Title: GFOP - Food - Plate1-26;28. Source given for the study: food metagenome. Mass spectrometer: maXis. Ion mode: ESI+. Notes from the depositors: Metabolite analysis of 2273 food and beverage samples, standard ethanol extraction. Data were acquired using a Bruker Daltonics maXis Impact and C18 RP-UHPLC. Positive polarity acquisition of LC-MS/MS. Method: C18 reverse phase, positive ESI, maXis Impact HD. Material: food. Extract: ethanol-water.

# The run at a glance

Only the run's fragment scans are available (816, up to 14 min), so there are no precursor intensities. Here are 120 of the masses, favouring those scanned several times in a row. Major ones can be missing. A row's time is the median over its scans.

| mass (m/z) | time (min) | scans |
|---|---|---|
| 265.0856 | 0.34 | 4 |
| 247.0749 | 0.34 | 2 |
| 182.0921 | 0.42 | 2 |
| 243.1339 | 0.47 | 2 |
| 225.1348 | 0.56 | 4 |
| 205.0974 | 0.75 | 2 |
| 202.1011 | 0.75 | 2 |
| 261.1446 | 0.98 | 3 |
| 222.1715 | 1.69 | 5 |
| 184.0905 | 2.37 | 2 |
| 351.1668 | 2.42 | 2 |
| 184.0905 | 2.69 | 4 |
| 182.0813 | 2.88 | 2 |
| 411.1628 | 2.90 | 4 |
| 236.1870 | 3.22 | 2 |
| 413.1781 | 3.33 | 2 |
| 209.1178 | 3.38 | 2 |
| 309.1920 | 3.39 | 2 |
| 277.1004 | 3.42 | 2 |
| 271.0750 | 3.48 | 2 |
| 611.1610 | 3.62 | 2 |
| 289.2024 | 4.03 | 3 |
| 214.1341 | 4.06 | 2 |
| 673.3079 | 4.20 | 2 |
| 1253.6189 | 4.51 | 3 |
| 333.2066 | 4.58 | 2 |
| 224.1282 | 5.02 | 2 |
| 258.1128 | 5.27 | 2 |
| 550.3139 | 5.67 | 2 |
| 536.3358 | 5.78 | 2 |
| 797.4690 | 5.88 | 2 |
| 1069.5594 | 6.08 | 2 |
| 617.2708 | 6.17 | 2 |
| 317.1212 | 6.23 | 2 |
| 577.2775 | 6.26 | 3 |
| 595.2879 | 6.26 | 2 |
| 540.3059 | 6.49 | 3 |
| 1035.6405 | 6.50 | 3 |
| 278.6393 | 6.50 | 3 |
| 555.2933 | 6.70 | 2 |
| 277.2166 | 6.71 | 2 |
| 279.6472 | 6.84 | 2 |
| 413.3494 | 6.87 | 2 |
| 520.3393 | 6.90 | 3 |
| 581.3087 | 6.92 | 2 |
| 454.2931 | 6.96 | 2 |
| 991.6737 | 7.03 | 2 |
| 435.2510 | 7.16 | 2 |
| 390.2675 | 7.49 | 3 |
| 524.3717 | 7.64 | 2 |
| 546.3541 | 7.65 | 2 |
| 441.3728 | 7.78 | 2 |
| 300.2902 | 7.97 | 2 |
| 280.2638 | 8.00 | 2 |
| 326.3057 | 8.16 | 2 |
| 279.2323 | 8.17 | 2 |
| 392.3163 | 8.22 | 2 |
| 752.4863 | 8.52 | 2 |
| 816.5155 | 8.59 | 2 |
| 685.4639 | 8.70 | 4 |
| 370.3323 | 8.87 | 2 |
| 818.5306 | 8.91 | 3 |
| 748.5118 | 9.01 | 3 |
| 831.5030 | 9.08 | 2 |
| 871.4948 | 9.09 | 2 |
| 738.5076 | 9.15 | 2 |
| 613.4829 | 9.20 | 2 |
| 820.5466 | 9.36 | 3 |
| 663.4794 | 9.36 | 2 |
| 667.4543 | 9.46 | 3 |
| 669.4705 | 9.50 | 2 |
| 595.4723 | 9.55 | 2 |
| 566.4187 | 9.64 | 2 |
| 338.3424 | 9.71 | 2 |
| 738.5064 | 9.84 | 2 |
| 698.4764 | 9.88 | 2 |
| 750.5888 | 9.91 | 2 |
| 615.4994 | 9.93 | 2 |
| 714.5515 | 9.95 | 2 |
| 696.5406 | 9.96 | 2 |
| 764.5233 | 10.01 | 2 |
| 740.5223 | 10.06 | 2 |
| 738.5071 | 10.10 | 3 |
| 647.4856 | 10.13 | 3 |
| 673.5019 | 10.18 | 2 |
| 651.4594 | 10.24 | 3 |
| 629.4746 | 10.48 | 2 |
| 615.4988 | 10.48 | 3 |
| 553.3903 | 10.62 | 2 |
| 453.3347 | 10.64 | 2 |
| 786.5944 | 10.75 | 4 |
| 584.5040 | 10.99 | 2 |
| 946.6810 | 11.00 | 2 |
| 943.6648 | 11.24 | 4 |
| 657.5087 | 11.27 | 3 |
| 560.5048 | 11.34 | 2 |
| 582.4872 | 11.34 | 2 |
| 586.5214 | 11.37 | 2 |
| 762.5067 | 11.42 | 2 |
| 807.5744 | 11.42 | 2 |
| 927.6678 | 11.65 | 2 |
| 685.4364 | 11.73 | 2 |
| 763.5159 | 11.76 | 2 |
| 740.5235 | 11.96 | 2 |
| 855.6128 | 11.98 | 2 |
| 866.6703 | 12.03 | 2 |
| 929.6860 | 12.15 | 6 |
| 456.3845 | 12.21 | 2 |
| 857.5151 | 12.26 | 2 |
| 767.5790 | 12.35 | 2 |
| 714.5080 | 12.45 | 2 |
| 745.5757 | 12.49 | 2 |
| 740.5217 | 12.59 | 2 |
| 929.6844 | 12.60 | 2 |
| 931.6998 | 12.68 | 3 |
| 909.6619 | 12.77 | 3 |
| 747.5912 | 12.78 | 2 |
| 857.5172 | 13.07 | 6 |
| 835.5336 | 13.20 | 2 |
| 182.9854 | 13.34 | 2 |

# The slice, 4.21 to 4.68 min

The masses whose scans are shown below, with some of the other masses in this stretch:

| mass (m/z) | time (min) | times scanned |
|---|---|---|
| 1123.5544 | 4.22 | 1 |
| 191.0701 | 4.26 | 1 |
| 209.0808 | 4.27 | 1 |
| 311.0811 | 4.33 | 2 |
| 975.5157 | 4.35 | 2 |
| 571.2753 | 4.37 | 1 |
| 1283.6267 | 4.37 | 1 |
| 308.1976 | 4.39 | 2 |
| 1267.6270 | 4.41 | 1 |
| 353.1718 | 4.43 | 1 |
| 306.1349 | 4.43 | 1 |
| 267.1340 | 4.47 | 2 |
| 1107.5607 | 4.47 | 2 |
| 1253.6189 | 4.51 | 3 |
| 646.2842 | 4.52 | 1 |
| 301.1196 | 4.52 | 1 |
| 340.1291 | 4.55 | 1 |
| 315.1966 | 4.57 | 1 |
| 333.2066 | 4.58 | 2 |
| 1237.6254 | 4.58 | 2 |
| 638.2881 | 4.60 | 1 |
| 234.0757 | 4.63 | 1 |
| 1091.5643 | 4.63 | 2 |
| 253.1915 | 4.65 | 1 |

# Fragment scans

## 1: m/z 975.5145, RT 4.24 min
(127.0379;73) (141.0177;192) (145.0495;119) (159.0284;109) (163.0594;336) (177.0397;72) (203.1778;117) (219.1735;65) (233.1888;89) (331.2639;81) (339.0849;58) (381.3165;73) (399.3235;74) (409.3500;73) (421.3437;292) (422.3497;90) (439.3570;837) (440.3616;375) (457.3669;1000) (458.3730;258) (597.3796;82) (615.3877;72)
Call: C48H79O20+; most likely C48H78O20 as [M+H]+. No structure assigned. Estimated probability 0.94.
Peak assignments: m/z 141.0177 C6H5O4+; m/z 145.0495 C6H9O4+; m/z 159.0284 C6H7O5+; m/z 163.0594 C6H11O5+; m/z 177.0397 C6H9O6+; m/z 219.1735 C15H23O+; m/z 331.2639 C22H35O2+; m/z 381.3165 C27H41O+; m/z 439.3570 C30H47O2+; m/z 457.3669 C30H49O3+; m/z 597.3796 C36H53O7+; m/z 615.3877 C36H55O8+

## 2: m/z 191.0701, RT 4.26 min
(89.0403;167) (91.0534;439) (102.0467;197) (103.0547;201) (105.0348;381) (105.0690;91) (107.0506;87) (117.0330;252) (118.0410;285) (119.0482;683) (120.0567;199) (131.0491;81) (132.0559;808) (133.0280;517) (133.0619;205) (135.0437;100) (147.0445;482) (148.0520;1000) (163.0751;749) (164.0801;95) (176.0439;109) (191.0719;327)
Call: Ion formula C11H11O3+; adduct and structure open. Estimated probability 1.00. Class: Cinnamic acids and derivatives.
Peak assignments: m/z 91.0534 C7H7+; m/z 102.0467 C8H6+•; m/z 103.0547 C8H7+ loss of C3H4O3; m/z 105.0690 C8H9+ loss of C3H2O3; m/z 117.0330 C8H5O+ loss of C3H6O2; m/z 118.0410 C8H6O+•; m/z 120.0567 C8H8O+•; m/z 131.0491 C9H7O+ loss of C2H4O2; m/z 133.0280 C8H5O2+ loss of C3H6O; m/z 135.0437 C8H7O2+ loss of C3H4O; m/z 147.0445 C9H7O2+ loss of C2H4O; m/z 148.0520 C9H8O2+•; m/z 163.0751 C10H11O2+ loss of CO; m/z 191.0719 precursor

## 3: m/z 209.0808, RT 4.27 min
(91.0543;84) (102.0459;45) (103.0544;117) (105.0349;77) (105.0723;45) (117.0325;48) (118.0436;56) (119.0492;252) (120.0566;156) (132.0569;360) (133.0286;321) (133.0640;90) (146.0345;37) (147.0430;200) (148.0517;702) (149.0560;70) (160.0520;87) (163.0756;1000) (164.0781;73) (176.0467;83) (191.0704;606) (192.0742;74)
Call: [M+H]+, C11H12O4, COc1ccc(C=CC(=O)O)cc1OC, 3,4-Dimethoxycinnamic acid [level 2]. Compound class: Phenylpropanoids and polyketides / Cinnamic acids and derivatives.
Peak assignments: m/z 91.0543 C7H7+ benzyl/tropylium; m/z 103.0544 C8H7+; m/z 119.0492 C8H7O+ loss of C3H6O3; m/z 120.0566 C8H8O+•; m/z 132.0569 C9H8O+•; m/z 133.0286 C8H5O2+ loss of C3H8O2; m/z 133.0640 C9H9O+ loss of C2H4O3; m/z 148.0517 C9H8O2+•; m/z 163.0756 C10H11O2+ loss of CH2O2; m/z 191.0704 C11H11O3+ loss of H2O

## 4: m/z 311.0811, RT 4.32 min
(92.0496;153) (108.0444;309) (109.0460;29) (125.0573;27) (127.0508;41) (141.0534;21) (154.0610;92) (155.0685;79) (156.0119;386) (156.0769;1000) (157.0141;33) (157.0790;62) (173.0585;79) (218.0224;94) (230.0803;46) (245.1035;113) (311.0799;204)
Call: [M+H]+ of C12H14N4O4S, probably Sulfadimethoxine, COc1cc(NS(=O)(=O)c2ccc(N)cc2)nc(OC)n1. Estimated probability 0.79. Class: Benzene and substituted derivatives.
Possible structures for C12H14N4O4S [M+H]+ (probability): Sulfadimethoxine, COc1cc(NS(=O)(=O)c2ccc(N)cc2)nc(OC)n1 (0.79); sulphamoprine, COc1cc(OC)nc(NS(=O)(=O)c2ccc(N)cc2)n1 (0.09); Sulfadoxine, COc1ncnc(NS(=O)(=O)c2ccc(N)cc2)c1OC (0.05); something else (0.07)
Peak assignments: m/z 92.0496 C6H6N+; m/z 108.0444 C6H6NO+; m/z 127.0508 C5H7N2O2+; m/z 154.0610 C6H8N3O2+; m/z 156.0119 C6H6NO2S+; m/z 156.0769 C6H10N3O2+; m/z 218.0224 C6H8N3O4S+ loss of C6H7N; m/z 245.1035 C12H13N4O2+ loss of H2O2S; m/z 311.0799 precursor

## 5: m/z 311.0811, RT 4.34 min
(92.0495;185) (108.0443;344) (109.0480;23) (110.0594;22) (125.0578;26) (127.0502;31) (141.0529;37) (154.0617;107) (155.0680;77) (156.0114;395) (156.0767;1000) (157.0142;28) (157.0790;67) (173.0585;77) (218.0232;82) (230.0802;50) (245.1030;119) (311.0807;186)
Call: [M+H]+ of C12H14N4O4S, probably Sulfadimethoxine, COc1cc(NS(=O)(=O)c2ccc(N)cc2)nc(OC)n1. Estimated probability 0.79. Class: Benzene and substituted derivatives.
Possible structures for C12H14N4O4S [M+H]+ (probability): Sulfadimethoxine, COc1cc(NS(=O)(=O)c2ccc(N)cc2)nc(OC)n1 (0.79); sulphamoprine, COc1cc(OC)nc(NS(=O)(=O)c2ccc(N)cc2)n1 (0.09); Sulfadoxine, COc1ncnc(NS(=O)(=O)c2ccc(N)cc2)c1OC (0.05); something else (0.07)
Peak assignments: m/z 92.0495 C6H6N+; m/z 108.0443 C6H6NO+; m/z 154.0617 C6H8N3O2+; m/z 156.0114 C6H6NO2S+; m/z 156.0767 C6H10N3O2+; m/z 218.0232 C6H8N3O4S+ loss of C6H7N; m/z 245.1030 C12H13N4O2+ loss of H2O2S; m/z 311.0807 precursor

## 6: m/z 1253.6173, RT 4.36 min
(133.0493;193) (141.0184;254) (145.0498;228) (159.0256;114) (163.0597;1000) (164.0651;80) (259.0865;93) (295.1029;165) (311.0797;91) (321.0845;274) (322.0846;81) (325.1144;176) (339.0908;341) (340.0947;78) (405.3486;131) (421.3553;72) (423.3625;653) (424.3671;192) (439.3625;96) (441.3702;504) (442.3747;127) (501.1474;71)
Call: Ion formula C59H97O28+; adduct and structure open. Estimated probability 1.00.
Peak assignments: m/z 133.0493 C5H9O4+; m/z 141.0184 C6H5O4+; m/z 145.0498 C6H9O4+; m/z 163.0597 C6H11O5+; m/z 295.1029 C11H19O9+; m/z 423.3625 C30H47O+; m/z 501.1474 C36H21O3+

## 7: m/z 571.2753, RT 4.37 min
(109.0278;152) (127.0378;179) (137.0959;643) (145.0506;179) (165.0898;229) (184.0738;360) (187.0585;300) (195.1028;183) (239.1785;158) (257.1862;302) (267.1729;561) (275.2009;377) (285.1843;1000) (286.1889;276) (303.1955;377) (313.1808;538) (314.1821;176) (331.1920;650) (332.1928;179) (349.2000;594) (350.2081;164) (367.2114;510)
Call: Low-mass fragments fit 145.0506 C7H5N4+, 137.0959 C9H13O+.

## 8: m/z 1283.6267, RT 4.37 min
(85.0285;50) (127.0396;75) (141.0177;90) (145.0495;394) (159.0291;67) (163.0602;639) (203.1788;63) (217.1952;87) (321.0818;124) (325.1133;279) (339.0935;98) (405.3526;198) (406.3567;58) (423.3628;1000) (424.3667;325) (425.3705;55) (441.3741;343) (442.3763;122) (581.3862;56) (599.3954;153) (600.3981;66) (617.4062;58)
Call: Ion formula C60H99O29+; adduct and structure open. Estimated probability 0.99. Class: Prenol lipids.
Peak assignments: m/z 85.0285 C4H5O2+; m/z 127.0396 C6H7O3+; m/z 141.0177 C6H5O4+; m/z 145.0495 C6H9O4+; m/z 159.0291 C6H7O5+; m/z 163.0602 C6H11O5+; m/z 203.1788 C15H23+; m/z 217.1952 C16H25+; m/z 321.0818 C12H17O10+; m/z 325.1133 C12H21O10+; m/z 339.0935 C12H19O11+; m/z 405.3526 C30H45+; m/z 423.3628 C30H47O+; m/z 441.3741 C30H49O2+

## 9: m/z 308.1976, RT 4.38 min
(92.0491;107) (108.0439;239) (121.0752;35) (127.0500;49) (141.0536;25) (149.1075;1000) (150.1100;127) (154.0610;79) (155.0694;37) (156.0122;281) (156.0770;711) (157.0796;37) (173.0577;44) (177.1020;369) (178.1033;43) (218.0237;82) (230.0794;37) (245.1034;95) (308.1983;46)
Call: Low-mass fragments fit 156.0770 C6H10N3O2+, 154.0610 C6H8N3O2+, 149.1075 C9H13N2+, 92.0491 C6H6N+. Ranked ion formulas (unconfirmed): C16H26N3O3+, score 0.14.

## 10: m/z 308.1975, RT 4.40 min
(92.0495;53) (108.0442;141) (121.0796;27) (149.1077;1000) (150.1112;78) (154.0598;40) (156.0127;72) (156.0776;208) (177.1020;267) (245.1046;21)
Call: Ranked ion formulas (unconfirmed): C16H26N3O3+, score 0.63. If right, neutral C16H25N3O3, [M+H]+. If C16H26N3O3+: fragment formulas: 177.1020 C10H13N2O+, 156.0776 C6H10N3O2+, 149.1077 C9H13N2+, 108.0442 C6H6NO+, 92.0495 C6H6N+.

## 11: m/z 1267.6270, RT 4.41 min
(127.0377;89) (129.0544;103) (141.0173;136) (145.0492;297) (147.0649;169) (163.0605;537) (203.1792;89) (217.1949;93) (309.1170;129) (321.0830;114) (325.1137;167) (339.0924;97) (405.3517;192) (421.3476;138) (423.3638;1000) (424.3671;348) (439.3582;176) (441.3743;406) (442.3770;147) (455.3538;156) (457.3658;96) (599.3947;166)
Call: Tentatively CC1OC(OC2C(OC3C(OC4CCC5(C)C(CCC6(C)C5CC=C5C7CC(C)(C)CC(OC8OC(CO)C(O)C(O)C8OC8OC(CO)C(O)C(O)C8O)C7(C)CCC56C)C4(C)CO)OC(C(=O)O)C(O)C3O)OC(CO)C(O)C2O)C(O)C(O)C1O or a related isomer (C60H98O28, [M+H]+). Estimated probability 0.51. Class: Prenol lipids.
Peak assignments: m/z 129.0544 C6H9O3+; m/z 141.0173 C6H5O4+; m/z 145.0492 C6H9O4+; m/z 147.0649 C6H11O4+; m/z 163.0605 C6H11O5+; m/z 203.1792 C15H23+; m/z 217.1949 C16H25+; m/z 309.1170 C12H21O9+; m/z 321.0830 C12H17O10+; m/z 325.1137 C12H21O10+; m/z 339.0924 C12H19O11+; m/z 405.3517 C30H45+; m/z 421.3476 C30H45O+; m/z 423.3638 C30H47O+; m/z 439.3582 C30H47O2+; m/z 441.3743 C30H49O2+; m/z 455.3538 C30H47O3+; m/z 457.3658 C30H49O3+

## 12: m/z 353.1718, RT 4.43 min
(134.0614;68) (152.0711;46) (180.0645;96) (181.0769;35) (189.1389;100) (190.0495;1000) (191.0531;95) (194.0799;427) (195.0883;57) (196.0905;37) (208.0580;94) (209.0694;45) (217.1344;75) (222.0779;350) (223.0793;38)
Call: Tentative composition C20H26NaO4+. This ion alone may not settle the call. Much of the strong signal is not assigned to this ion.

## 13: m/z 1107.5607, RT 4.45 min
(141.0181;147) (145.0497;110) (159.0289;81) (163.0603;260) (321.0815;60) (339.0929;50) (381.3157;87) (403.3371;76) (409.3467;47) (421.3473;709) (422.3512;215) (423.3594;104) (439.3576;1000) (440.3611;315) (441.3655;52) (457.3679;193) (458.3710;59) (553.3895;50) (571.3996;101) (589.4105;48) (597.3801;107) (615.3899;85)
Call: [M+H]+ of C53H86O24; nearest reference CC1(C)CC2C3=CCC4C5(C)CCC(OC6OC(C(=O)O)C(O)C(O)C6OC6OC(CO)C(O)C(O)C6O)C(C)(CO)C5CCC4(C)C3(C)CCC2(C)C(OC2OCC(O)C(OC3OC(CO)C(O)C(O)C3O)C2O)C1O, or a close isomer. Compound class: Lipids and lipid-like molecules > Prenol lipids.
Peak assignments: m/z 141.0181 C6H5O4+; m/z 145.0497 C6H9O4+; m/z 159.0289 C6H7O5+; m/z 163.0603 C6H11O5+; m/z 321.0815 C12H17O10+; m/z 339.0929 C12H19O11+; m/z 381.3157 C27H41O+; m/z 403.3371 C30H43+; m/z 421.3473 C30H45O+; m/z 439.3576 C30H47O2+; m/z 457.3679 C30H49O3+; m/z 615.3899 C36H55O8+

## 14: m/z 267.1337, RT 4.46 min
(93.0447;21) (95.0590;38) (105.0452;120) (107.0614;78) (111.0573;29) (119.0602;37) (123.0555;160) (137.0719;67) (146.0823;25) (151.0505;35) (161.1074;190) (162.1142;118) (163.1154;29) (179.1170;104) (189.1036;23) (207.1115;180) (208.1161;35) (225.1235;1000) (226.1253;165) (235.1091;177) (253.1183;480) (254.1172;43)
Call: Mass differences fit C2H2O to 225.1235, C2H4O2 to 207.1115. Low-mass fragments fit 161.1074 C10H13N2+, 123.0555 C6H7N2O+, 105.0452 C6H5N2+. Ranked ion formulas (unconfirmed): C13H19N2O4+, score 0.15.

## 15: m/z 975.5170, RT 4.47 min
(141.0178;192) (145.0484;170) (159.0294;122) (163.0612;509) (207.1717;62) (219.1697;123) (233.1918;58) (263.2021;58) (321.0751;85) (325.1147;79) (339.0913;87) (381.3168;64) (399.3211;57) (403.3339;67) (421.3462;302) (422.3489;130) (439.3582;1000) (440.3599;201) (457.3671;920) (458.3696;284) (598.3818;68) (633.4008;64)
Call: C48H79O20+; most likely C48H78O20 as [M+H]+. No structure assigned. Estimated probability 0.93.
Peak assignments: m/z 141.0178 C6H5O4+; m/z 159.0294 C6H7O5+; m/z 321.0751 C19H13O5+; m/z 339.0913 C12H19O11+; m/z 381.3168 C27H41O+; m/z 421.3462 C30H45O+; m/z 439.3582 C30H47O2+; m/z 457.3671 C30H49O3+; m/z 633.4008 C36H57O9+

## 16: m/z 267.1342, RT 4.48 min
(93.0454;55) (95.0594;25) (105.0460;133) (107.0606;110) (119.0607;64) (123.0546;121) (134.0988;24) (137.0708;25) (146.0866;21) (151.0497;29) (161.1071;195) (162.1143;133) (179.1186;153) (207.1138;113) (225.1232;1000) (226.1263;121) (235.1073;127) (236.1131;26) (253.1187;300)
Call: C13H19N2O4+; most likely C13H18N2O4 as [M+H]+. No structure assigned. Estimated probability 0.97. Class: Carboxylic acids and derivatives.
Possible structures for C13H18N2O4 [M+H]+ (probability): COC(=O)c1cc(NC(CC(C)C)C(=O)O)ccn1 (0.20); COC(=O)c1ccc(NC(CC(C)C)C(=O)O)cn1 (in silico) (0.17); something else (0.63)
Peak assignments: m/z 93.0454 C5H5N2+; m/z 107.0606 C6H7N2+; m/z 119.0607 C7H7N2+; m/z 123.0546 C6H7N2O+; m/z 161.1071 C10H13N2+; m/z 162.1143 C10H14N2+•; m/z 179.1186 C10H15N2O+ loss of C3H4O3; m/z 207.1138 C11H15N2O2+ loss of C2H4O2; m/z 225.1232 C11H17N2O3+ loss of C2H2O; m/z 235.1073 C12H15N2O3+ loss of CH4O; m/z 253.1187 C12H17N2O4+ loss of CH2

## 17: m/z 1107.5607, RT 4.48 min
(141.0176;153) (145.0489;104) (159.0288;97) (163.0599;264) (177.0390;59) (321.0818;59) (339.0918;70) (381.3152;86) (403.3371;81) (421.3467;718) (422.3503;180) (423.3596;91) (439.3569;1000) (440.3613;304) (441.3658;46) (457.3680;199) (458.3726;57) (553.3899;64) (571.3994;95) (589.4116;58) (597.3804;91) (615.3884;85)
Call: [M+H]+ of C53H86O24; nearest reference CC1(C)CC2C3=CCC4C5(C)CCC(OC6OC(C(=O)O)C(O)C(O)C6OC6OC(CO)C(O)C(O)C6O)C(C)(CO)C5CCC4(C)C3(C)CCC2(C)C(OC2OCC(O)C(OC3OC(CO)C(O)C(O)C3O)C2O)C1O, or a close isomer. Belongs to Prenol lipids.
Peak assignments: m/z 141.0176 C6H5O4+; m/z 145.0489 C6H9O4+; m/z 159.0288 C6H7O5+; m/z 163.0599 C6H11O5+; m/z 321.0818 C12H17O10+; m/z 339.0918 C12H19O11+; m/z 381.3152 C27H41O+; m/z 403.3371 C30H43+; m/z 421.3467 C30H45O+; m/z 439.3569 C30H47O2+; m/z 457.3680 C30H49O3+; m/z 615.3884 C36H55O8+

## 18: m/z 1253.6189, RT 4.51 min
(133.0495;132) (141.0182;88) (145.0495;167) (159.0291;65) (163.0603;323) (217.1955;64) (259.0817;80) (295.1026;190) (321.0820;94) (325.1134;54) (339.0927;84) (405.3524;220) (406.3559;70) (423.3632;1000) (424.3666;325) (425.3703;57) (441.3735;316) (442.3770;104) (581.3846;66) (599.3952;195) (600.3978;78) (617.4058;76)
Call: Tentatively CC1(C)CC(OC2OCC(O)C(O)C2OC2OC(CO)C(O)C(O)C2O)C2(C)CCC3(C)C(=CCC4C5(C)CCC(OC6OC(C(=O)O)C(O)C(O)C6OC6OC(CO)C(O)C(O)C6OC6OC(CO)C(O)C(O)C6O)C(C)(CO)C5CCC43C)C2C1 or a related isomer (C59H96O28, [M+H]+). Estimated probability 0.51.
Peak assignments: m/z 133.0495 C5H9O4+; m/z 141.0182 C6H5O4+; m/z 145.0495 C6H9O4+; m/z 159.0291 C6H7O5+; m/z 163.0603 C6H11O5+; m/z 217.1955 C16H25+; m/z 259.0817 C11H15O7+; m/z 295.1026 C11H19O9+; m/z 321.0820 C12H17O10+; m/z 325.1134 C12H21O10+; m/z 339.0927 C12H19O11+; m/z 405.3524 C30H45+; m/z 423.3632 C30H47O+; m/z 441.3735 C30H49O2+

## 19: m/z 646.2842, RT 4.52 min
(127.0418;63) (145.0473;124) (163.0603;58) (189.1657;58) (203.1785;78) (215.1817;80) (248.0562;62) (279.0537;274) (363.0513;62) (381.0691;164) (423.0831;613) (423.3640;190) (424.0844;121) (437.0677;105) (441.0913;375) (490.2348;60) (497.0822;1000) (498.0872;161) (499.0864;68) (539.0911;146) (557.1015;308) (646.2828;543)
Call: Low-mass fragments fit 163.0603 C6H11O5+.

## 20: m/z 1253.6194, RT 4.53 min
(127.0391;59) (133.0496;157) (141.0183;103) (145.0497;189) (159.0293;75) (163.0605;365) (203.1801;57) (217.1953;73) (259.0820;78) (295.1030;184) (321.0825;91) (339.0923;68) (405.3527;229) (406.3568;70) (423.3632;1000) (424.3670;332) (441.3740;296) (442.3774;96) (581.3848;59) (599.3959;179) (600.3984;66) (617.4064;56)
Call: Tentatively CC1(C)CC(OC2OCC(O)C(O)C2OC2OC(CO)C(O)C(O)C2O)C2(C)CCC3(C)C(=CCC4C5(C)CCC(OC6OC(C(=O)O)C(O)C(O)C6OC6OC(CO)C(O)C(O)C6OC6OC(CO)C(O)C(O)C6O)C(C)(CO)C5CCC43C)C2C1 or a related isomer (C59H96O28, [M+H]+). Estimated probability 0.51.
Peak assignments: m/z 127.0391 C6H7O3+; m/z 133.0496 C5H9O4+; m/z 141.0183 C6H5O4+; m/z 145.0497 C6H9O4+; m/z 159.0293 C6H7O5+; m/z 163.0605 C6H11O5+; m/z 203.1801 C15H23+; m/z 217.1953 C16H25+; m/z 259.0820 C11H15O7+; m/z 295.1030 C11H19O9+; m/z 321.0825 C12H17O10+; m/z 339.0923 C12H19O11+; m/z 405.3527 C30H45+; m/z 423.3632 C30H47O+; m/z 441.3740 C30H49O2+

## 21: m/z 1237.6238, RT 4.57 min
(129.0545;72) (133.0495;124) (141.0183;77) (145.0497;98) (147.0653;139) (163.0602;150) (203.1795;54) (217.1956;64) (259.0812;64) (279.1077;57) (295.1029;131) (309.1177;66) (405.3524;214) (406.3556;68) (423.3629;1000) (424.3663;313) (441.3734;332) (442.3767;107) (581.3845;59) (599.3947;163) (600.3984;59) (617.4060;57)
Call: C59H97O27+; most likely C59H96O27 as [M+H]+. No structure assigned. Estimated probability 0.96.
Possible structures for C59H96O27 [M+H]+ (probability): CC1OC(OC2C(OC3C(C(=O)O)OC(OC4CCC5(C)C(CCC6(C)C5CCC57OCC8(CCC(C)(C)CC85)C(O)CC67C)C4(C)C)C(OC4OC(CO)C(OC5OC(CO)C(O)C5O)C(O)C4O)C3O)OC(CO)C(O)C2O)C(O)C(O)C1O (0.07); CC1OC(OC2C(OC3C(O)C(C(=O)O)OC(OC4CCC5(C)C(CCC6(C)C5CCC57OCC8(CCC(C)(C)CC85)C(O)CC67C)C4(C)C)C3OC3OC(CO)C(OC4OCC(O)C(O)C4O)C(O)C3O)OC(CO)C(O)C2O)C(O)C(O)C1O (0.06); CC1OC(OC2C(OC3C(OC4CCC5(C)C(CCC6(C)C5CC=C5C7CC(C)(C)CC(OC8OCC(O)C(O)C8OC8OC(CO)C(O)C(O)C8O)C7(C)CCC56C)C4(C)CO)OC(C(=O)O)C(O)C3O)OC(CO)C(O)C2O)C(O)C(O)C1O (0.04); something else (0.83)
Peak assignments: m/z 129.0545 C6H9O3+; m/z 133.0495 C5H9O4+; m/z 141.0183 C6H5O4+; m/z 145.0497 C6H9O4+; m/z 147.0653 C6H11O4+; m/z 163.0602 C6H11O5+; m/z 203.1795 C15H23+; m/z 217.1956 C16H25+; m/z 259.0812 C11H15O7+; m/z 279.1077 C11H19O8+; m/z 295.1029 C11H19O9+; m/z 309.1177 C12H21O9+; m/z 405.3524 C30H45+; m/z 423.3629 C30H47O+; m/z 441.3734 C30H49O2+

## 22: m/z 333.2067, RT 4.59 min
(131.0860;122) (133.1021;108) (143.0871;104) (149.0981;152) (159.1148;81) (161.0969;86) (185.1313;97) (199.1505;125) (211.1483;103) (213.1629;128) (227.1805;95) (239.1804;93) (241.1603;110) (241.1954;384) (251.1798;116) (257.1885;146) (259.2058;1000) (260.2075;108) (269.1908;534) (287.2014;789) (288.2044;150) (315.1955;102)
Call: C20H29O4+; most likely C20H28O4 as [M+H]+. No structure assigned. Estimated probability 0.89. Class: Prenol lipids.
Peak assignments: m/z 131.0860 C10H11+; m/z 133.1021 C10H13+; m/z 161.0969 C11H13O+; m/z 211.1483 C16H19+; m/z 213.1629 C16H21+; m/z 239.1804 C18H23+ loss of C2H6O4; m/z 241.1954 C18H25+ loss of C2H4O4; m/z 251.1798 C19H23+; m/z 259.2058 C18H27O+ loss of C2H2O3; m/z 269.1908 C19H25O+ loss of CH2O2 + H2O; m/z 287.2014 C19H27O2+ loss of CH2O2; m/z 315.1955 C20H27O3+ loss of H2O

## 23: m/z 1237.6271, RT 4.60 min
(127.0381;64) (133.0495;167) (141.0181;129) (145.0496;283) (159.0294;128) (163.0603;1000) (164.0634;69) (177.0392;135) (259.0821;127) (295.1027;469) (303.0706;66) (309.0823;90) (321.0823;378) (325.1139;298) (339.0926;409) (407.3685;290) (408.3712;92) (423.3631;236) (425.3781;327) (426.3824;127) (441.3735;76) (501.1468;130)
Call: Ion formula C59H97O27+; adduct and structure open. Estimated probability 0.97. Class: Prenol lipids.
Peak assignments: m/z 127.0381 C6H7O3+; m/z 133.0495 C5H9O4+; m/z 141.0181 C6H5O4+; m/z 145.0496 C6H9O4+; m/z 159.0294 C6H7O5+; m/z 163.0603 C6H11O5+; m/z 177.0392 C6H9O6+; m/z 259.0821 C11H15O7+; m/z 295.1027 C11H19O9+; m/z 303.0706 C12H15O9+; m/z 309.0823 C11H17O10+; m/z 321.0823 C12H17O10+; m/z 325.1139 C12H21O10+; m/z 339.0926 C12H19O11+; m/z 407.3685 C30H47+; m/z 423.3631 C30H47O+; m/z 425.3781 C30H49O+; m/z 441.3735 C30H49O2+

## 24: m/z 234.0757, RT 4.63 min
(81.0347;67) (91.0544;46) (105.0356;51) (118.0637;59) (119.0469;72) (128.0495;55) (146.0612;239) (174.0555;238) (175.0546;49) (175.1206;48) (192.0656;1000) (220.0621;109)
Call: Mass differences fit C2H2O to 192.0656, C2H4O2 to 174.0555. Ranked ion formulas (unconfirmed): C12H12NO4+, score 0.58. If right, neutral C12H11NO4, [M+H]+. If C12H12NO4+: assigned product ions: 192.0656 C10H10NO3+, 174.0555 C10H8NO2+, 128.0495 C9H6N+, 91.0544 C7H7+.

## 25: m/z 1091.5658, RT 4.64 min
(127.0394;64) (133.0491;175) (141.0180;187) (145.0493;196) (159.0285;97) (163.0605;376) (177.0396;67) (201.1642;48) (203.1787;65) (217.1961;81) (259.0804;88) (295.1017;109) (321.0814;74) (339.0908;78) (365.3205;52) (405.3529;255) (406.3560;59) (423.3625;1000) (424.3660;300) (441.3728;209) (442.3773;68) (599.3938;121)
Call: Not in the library, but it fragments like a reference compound (CC1(C)CCC2(COC3OC(CO)C(O)C(O)C3O)C(O)CC3(C)C(=CCC4C5(C)CCC(OC6OC(COC7OC(COC8OCC(O)C(O)C8O)C(O)C(O)C7O)C(O)C(O)C6O)C(C)(C)C5CCC43C)C2C1) offset by +13.9793 = +O -H2. Ion C53H87O23+, neutral C53H86O23. The link is tentative.
Peak assignments: m/z 127.0394 C6H7O3+; m/z 133.0491 C5H9O4+; m/z 141.0180 C6H5O4+; m/z 145.0493 C6H9O4+; m/z 159.0285 C6H7O5+; m/z 163.0605 C6H11O5+; m/z 177.0396 C6H9O6+; m/z 201.1642 C15H21+; m/z 203.1787 C15H23+; m/z 217.1961 C16H25+; m/z 259.0804 C11H15O7+; m/z 295.1017 C11H19O9+; m/z 405.3529 C30H45+; m/z 423.3625 C30H47O+; m/z 441.3728 C30H49O2+

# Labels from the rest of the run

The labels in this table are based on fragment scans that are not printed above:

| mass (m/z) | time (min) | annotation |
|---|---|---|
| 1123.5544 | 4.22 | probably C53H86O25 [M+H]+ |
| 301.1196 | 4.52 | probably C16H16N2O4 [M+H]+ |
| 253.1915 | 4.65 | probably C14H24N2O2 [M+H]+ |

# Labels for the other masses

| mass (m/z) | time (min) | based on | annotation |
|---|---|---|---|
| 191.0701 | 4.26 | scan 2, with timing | probably [M+H-H2O]+ of the molecule that gives 209.0808 (putatively 3,4-Dimethoxycinnamic acid) |
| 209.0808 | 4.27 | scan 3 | putatively 3,4-Dimethoxycinnamic acid, C11H12O4 [M+H]+ |
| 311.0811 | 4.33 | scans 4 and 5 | likely Sulfadimethoxine, C12H14N4O4S [M+H]+, often an added standard |
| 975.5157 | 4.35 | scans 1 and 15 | probably C48H78O20 [M+H]+ |
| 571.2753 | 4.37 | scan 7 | unlabelled |
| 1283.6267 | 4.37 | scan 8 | C60H99O29+ |
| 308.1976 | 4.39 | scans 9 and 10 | unlabelled |
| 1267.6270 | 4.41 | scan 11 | tentatively CC1OC(OC2C(OC3C(OC4CCC5(C)C(CCC6(C)C5CC=C5C7CC(C)(C)CC(OC8OC(CO)C(O)C(O)C8OC8OC(CO)C(O)C(O)C8O)C7(C)CCC56C)C4(C)CO)OC(C(=O)O)C(O)C3O)OC(CO)C(O)C2O)C(O)C(O)C1O or an isomer, C60H98O28 [M+H]+ |
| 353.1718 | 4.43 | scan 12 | tentatively C20H26NaO4+ (the spectrum may be mixed) |
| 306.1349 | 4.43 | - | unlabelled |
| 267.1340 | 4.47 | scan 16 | probably C13H18N2O4 [M+H]+ |
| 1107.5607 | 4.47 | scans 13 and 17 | tentatively CC1(C)CC2C3=CCC4C5(C)CCC(OC6OC(C(=O)O)C(O)C(O)C6OC6OC(CO)C(O)C(O)C6O)C(C)(CO)C5CCC4(C)C3(C)CCC2(C)C(OC2OCC(O)C(OC3OC(CO)C(O)C(O)C3O)C2O)C1O or an isomer, C53H86O24 [M+H]+ |
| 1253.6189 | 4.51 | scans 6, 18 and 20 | tentatively CC1(C)CC(OC2OCC(O)C(O)C2OC2OC(CO)C(O)C(O)C2O)C2(C)CCC3(C)C(=CCC4C5(C)CCC(OC6OC(C(=O)O)C(O)C(O)C6OC6OC(CO)C(O)C(O)C6OC6OC(CO)C(O)C(O)C6O)C(C)(CO)C5CCC43C)C2C1 or an isomer, C59H96O28 [M+H]+ |
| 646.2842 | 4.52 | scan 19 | unlabelled |
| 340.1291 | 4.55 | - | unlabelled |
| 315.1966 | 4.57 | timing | probably [M+H-H2O]+ of the molecule that gives 333.2066 (C20H28O4) |
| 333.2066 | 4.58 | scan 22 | probably C20H28O4 [M+H]+ |
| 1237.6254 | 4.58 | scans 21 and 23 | probably C59H96O27 [M+H]+ |
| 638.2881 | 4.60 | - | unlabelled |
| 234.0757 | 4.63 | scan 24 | unlabelled |
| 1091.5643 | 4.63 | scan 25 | C53H87O23+ |

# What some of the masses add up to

- At 4.27 min, 2 masses probably come from one molecule, putatively 3,4-Dimethoxycinnamic acid (C11H12O4): 209.0808 [M+H]+ and 191.0701 [M+H-H2O]+.
- At 4.58 min, 2 masses probably come from one molecule, C20H28O4: 333.2066 [M+H]+ and 315.1966 [M+H-H2O]+.